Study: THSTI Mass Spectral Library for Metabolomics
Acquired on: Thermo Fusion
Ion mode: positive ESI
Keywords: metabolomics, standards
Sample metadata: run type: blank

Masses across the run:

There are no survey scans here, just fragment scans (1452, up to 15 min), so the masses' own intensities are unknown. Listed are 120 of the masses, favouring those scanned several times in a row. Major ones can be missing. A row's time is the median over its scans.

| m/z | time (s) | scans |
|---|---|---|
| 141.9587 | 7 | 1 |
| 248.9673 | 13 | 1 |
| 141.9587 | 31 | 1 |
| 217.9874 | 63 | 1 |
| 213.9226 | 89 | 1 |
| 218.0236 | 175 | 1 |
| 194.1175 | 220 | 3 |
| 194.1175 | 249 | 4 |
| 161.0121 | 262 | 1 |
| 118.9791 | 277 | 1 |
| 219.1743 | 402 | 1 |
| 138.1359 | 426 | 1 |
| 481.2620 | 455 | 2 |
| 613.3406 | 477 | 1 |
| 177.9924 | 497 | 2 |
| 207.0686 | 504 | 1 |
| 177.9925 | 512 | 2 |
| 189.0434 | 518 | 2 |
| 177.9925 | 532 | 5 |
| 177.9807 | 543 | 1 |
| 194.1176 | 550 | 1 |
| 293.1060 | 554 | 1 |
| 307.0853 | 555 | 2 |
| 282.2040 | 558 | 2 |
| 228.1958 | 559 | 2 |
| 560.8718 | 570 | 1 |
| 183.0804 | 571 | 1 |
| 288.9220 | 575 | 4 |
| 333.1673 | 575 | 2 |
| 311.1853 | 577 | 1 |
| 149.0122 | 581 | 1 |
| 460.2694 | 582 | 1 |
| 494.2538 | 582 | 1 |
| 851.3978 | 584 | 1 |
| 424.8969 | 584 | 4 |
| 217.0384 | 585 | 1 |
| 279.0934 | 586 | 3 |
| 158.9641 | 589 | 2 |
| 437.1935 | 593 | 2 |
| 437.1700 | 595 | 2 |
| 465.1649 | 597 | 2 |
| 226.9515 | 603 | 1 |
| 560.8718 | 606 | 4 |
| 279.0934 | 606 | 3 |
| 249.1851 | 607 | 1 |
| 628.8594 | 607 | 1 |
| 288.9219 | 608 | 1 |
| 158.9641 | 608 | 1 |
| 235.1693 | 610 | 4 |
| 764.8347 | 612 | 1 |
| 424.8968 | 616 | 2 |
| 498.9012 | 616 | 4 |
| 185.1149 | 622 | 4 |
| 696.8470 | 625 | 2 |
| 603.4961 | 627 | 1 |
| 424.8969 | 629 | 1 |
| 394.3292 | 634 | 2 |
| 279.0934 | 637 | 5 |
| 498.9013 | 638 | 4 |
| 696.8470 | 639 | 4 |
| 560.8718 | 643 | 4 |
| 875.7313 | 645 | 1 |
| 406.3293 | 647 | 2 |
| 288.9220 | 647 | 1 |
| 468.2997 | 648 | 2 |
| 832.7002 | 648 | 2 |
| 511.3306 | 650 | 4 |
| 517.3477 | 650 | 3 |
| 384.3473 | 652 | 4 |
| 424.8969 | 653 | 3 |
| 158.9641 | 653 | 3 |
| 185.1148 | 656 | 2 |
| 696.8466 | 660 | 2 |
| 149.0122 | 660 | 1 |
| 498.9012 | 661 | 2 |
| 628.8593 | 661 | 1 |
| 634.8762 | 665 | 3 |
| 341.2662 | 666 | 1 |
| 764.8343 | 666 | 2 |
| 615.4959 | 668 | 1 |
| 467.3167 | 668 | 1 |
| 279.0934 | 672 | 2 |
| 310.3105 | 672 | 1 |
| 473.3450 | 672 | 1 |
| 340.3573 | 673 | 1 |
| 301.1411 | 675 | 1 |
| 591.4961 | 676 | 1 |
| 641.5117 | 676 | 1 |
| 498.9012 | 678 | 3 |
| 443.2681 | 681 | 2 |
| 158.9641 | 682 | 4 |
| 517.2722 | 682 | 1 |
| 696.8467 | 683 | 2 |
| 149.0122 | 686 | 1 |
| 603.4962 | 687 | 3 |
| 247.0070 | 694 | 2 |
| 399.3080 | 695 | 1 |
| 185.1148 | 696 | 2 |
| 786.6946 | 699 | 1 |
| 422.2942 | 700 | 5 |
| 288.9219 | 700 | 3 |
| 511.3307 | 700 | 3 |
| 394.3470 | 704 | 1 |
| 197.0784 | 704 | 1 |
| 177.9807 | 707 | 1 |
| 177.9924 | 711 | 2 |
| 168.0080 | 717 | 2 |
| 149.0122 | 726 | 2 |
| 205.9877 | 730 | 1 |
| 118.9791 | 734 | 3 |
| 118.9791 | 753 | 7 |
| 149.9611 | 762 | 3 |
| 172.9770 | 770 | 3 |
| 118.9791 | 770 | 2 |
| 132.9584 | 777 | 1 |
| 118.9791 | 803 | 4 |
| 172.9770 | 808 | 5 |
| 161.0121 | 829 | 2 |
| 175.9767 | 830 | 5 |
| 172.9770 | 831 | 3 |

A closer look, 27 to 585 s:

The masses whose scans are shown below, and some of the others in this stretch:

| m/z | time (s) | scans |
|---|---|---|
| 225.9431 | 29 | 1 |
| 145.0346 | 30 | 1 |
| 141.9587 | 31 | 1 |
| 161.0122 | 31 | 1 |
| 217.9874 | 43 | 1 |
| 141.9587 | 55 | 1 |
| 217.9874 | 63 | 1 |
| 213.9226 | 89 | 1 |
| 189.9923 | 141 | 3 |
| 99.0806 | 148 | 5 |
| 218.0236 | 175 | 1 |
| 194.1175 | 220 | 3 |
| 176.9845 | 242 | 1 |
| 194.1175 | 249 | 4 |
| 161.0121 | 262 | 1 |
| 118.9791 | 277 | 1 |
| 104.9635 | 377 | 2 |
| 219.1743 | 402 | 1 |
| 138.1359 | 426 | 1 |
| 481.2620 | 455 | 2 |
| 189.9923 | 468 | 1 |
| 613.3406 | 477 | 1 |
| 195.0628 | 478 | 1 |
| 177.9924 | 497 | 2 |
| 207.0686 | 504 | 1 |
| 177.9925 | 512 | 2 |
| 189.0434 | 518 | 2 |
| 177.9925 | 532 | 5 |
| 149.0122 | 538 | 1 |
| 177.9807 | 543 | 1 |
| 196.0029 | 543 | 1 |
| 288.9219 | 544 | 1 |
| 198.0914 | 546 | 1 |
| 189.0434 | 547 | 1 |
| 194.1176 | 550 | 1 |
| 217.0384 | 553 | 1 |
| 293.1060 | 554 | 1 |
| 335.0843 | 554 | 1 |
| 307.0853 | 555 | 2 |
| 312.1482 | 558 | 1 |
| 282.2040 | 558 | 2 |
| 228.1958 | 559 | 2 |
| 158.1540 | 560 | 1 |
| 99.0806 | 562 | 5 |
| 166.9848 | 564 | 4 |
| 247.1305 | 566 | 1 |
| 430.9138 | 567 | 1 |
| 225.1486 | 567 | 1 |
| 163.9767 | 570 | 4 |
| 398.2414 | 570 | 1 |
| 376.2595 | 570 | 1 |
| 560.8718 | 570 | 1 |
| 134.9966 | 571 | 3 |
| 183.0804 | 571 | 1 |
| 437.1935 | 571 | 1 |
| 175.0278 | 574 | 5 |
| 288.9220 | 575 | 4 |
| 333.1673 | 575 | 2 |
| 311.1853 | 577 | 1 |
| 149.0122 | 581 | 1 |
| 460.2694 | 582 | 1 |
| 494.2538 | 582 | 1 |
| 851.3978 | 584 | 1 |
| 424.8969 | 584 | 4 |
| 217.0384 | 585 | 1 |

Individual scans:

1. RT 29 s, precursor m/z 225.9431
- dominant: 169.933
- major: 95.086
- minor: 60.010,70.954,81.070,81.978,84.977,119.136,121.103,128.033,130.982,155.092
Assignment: No formula scored well. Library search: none.

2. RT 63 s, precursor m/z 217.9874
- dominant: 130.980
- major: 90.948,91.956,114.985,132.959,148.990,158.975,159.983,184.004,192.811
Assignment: Likely inorganic or metal-containing ion. Estimated probability 0.80.

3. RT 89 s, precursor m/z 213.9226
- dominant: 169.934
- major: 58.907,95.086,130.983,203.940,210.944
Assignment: Losses from the precursor: CO2 to 169.934. No formula scored well. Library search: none.

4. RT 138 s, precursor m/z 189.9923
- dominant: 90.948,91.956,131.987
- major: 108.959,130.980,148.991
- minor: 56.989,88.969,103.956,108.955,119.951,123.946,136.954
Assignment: Likely inorganic or metal-containing ion. Estimated probability 0.80.

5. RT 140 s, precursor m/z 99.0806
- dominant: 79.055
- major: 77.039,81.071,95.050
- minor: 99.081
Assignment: Losses from the precursor: H2O to 81.071. Ion C6H11O+, likely [M+H]+ of C6H10O; structure open.

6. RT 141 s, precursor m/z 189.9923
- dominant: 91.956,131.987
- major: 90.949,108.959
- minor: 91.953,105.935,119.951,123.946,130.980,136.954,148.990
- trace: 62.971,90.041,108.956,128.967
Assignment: Likely inorganic or metal-containing ion. Estimated probability 0.80.

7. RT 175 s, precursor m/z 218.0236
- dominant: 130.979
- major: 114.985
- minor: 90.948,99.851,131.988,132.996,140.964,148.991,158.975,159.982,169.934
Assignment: Likely inorganic or metal-containing ion. Estimated probability 0.80.

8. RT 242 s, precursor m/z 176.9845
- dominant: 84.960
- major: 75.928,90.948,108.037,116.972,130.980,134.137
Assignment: Likely inorganic or metal-containing ion. Estimated probability 0.65.

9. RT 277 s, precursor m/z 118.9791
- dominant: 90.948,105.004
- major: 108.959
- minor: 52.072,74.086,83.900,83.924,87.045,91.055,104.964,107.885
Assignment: Likely inorganic or metal-containing ion. Estimated probability 0.80.

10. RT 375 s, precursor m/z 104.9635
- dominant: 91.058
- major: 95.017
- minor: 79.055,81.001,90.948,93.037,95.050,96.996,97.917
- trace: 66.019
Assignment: No formula scored well. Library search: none.

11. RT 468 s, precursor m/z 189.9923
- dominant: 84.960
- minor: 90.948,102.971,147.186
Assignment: Likely inorganic or metal-containing ion. Estimated probability 0.65.

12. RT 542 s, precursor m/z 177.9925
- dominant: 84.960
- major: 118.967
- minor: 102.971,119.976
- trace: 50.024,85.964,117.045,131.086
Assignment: Likely inorganic or metal-containing ion. Estimated probability 0.80.

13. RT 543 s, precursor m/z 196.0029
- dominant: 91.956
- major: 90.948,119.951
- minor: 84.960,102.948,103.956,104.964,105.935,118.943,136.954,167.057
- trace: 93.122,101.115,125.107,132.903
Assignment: Likely inorganic or metal-containing ion. Estimated probability 0.80.

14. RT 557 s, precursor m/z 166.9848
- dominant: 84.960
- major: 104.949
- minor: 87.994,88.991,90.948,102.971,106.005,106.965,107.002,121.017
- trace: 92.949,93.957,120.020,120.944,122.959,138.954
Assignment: Likely inorganic or metal-containing ion. Estimated probability 0.80.

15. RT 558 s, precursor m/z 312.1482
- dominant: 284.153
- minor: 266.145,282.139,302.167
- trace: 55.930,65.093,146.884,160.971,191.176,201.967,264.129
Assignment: Reads as calcium adduct ion (CaC14H26NO4+). Estimated probability 0.62.

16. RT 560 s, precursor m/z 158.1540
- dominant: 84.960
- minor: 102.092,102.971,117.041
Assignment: Losses from the precursor: C4H8 to 102.092. No formula scored well. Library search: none.

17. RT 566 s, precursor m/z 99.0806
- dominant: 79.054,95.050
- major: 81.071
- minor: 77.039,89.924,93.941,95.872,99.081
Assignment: Losses from the precursor: H2O to 81.071. Ion C6H11O+, likely [M+H]+ of C6H10O; structure open.

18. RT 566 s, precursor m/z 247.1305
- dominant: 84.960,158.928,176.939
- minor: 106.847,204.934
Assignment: The ion is C13H20NaO3+. Another ion of the same compound would help confirm this. Much of the strong signal is not assigned to this ion.

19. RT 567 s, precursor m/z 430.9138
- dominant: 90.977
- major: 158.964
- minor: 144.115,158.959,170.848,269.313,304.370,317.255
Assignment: Likely salt cluster ion. Estimated probability 0.65.

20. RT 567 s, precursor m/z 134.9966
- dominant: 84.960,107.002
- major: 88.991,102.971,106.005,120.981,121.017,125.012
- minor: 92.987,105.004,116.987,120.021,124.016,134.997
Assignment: Reads as calcium adduct ion (CaC2H7O4+). Estimated probability 0.91.

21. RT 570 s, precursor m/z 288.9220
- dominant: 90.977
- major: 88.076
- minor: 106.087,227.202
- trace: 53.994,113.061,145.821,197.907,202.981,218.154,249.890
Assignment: Likely inorganic or metal-containing ion. Estimated probability 0.80.

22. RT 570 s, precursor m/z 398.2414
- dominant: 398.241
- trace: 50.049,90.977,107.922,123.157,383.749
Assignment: Ion formula probably C21H33N3NaO3+. Another ion of the same compound would help confirm this.

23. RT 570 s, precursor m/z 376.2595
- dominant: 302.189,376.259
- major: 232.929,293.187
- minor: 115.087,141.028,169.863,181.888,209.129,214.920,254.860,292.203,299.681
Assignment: Ion formula probably C21H34N3O3+. Estimated probability 0.64.

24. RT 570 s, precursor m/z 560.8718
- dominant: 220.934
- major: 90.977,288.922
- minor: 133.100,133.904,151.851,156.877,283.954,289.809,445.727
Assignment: Likely inorganic or metal-containing ion. Estimated probability 0.80.

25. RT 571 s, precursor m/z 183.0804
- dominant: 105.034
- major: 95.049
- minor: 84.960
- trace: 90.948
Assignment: Losses from the precursor: C6H6 to 105.034. Assigned ions: 105.034 C7H5O+, 95.049 C6H7O+. Likely Benzophenone, O=C(c1ccccc1)c1ccccc1 (C13H10O, [M+H]+). Estimated probability 0.87. Class: Benzene and substituted derivatives.
Structure candidates for C13H10O [M+H]+, most likely first:
  87% Benzophenone, O=C(c1ccccc1)c1ccccc1
  13% something else

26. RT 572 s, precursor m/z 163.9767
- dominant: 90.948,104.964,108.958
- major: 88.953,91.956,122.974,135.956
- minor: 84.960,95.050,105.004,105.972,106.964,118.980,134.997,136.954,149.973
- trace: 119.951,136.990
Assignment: Likely inorganic or metal-containing ion. Estimated probability 0.80.

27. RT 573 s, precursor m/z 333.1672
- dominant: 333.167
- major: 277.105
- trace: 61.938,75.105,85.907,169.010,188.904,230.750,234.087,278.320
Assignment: Ion formula probably C17H26NaO5+. This scan alone may not settle the call.

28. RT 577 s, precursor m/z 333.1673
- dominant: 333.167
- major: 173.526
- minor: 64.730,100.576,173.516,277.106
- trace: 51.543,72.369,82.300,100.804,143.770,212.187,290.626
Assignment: Losses from the precursor: C4H8 to 277.106. The ion is C17H26NaO5+. This scan alone may not settle the call.

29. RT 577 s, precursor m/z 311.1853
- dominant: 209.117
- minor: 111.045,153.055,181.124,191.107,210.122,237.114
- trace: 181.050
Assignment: Ion formula probably C17H27O5+. Another ion of the same compound would help confirm this.

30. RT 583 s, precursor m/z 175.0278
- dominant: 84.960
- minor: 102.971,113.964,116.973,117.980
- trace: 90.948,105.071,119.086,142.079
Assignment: Likely inorganic or metal-containing ion. Estimated probability 0.80.

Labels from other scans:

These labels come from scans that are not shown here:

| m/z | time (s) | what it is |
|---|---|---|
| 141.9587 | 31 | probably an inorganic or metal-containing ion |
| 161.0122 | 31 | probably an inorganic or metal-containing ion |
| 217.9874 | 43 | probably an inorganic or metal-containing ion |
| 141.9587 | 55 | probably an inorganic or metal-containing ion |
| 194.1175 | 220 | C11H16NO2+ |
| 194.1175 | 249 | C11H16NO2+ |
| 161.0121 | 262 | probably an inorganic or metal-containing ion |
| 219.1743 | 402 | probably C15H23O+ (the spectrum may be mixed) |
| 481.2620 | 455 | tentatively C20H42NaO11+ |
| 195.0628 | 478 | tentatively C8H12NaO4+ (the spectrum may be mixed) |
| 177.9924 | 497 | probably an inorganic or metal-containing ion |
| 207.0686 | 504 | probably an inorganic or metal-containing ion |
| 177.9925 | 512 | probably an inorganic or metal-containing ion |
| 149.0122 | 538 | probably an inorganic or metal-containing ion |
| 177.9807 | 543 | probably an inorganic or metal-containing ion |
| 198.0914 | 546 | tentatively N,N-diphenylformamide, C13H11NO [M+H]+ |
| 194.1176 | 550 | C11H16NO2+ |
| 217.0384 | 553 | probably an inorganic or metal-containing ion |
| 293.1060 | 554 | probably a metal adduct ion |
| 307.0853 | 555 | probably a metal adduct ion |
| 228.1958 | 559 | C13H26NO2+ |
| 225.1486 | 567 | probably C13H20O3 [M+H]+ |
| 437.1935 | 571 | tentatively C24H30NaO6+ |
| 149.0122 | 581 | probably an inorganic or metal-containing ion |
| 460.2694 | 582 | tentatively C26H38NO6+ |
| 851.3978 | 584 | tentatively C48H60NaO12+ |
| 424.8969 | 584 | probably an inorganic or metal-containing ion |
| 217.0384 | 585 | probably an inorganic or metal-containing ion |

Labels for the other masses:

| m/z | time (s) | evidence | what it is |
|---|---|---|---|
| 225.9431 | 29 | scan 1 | no label |
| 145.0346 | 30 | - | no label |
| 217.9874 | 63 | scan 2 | probably an inorganic or metal-containing ion |
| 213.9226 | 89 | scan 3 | no label |
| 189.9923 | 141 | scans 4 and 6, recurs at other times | probably an inorganic or metal-containing ion (perhaps background, or a peak's tail) |
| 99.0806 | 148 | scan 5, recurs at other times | probably C6H10O [M+H]+ (perhaps background, or a peak's tail) |
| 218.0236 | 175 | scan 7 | probably an inorganic or metal-containing ion |
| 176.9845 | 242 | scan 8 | probably an inorganic or metal-containing ion |
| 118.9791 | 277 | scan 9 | probably an inorganic or metal-containing ion |
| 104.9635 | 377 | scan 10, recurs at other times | no label (perhaps background, or a peak's tail) |
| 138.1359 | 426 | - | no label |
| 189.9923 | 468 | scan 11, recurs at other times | probably an inorganic or metal-containing ion (perhaps background, or a peak's tail) |
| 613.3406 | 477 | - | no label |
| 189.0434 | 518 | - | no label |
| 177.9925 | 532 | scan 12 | probably an inorganic or metal-containing ion |
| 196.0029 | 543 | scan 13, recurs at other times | probably an inorganic or metal-containing ion (perhaps background, or a peak's tail) |
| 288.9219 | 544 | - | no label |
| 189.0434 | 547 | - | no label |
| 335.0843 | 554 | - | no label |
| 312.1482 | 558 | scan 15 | probably a calcium adduct ion |
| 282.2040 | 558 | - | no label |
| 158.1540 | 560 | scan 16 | no label |
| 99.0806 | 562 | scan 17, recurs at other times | probably C6H10O [M+H]+ (perhaps background, or a peak's tail) |
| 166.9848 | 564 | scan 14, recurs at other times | probably an inorganic or metal-containing ion (perhaps background, or a peak's tail) |
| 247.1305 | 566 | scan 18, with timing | probably [M+Na]+ of the molecule that gives 225.1486 (C13H20O3) |
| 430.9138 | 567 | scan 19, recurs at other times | probably a salt cluster ion (perhaps background, or a peak's tail) |
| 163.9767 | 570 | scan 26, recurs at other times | probably an inorganic or metal-containing ion (perhaps background, or a peak's tail) |
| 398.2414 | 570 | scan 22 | tentatively C21H33N3NaO3+ |
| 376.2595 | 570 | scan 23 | tentatively C21H34N3O3+ |
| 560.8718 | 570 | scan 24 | probably an inorganic or metal-containing ion |
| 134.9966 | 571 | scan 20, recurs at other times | probably a calcium adduct ion (perhaps background, or a peak's tail) |
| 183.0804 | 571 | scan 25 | likely Benzophenone, C13H10O [M+H]+, usually a lab contaminant |
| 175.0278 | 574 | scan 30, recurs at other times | probably an inorganic or metal-containing ion (perhaps background, or a peak's tail) |
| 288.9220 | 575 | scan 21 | probably an inorganic or metal-containing ion |
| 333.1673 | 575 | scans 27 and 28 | tentatively C17H26NaO5+ |
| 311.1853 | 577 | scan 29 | tentatively C17H27O5+ |
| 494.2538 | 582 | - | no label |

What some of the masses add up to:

- At 567 s, 2 masses probably come from one molecule, C13H20O3: 225.1486 [M+H]+ and 247.1305 [M+Na]+.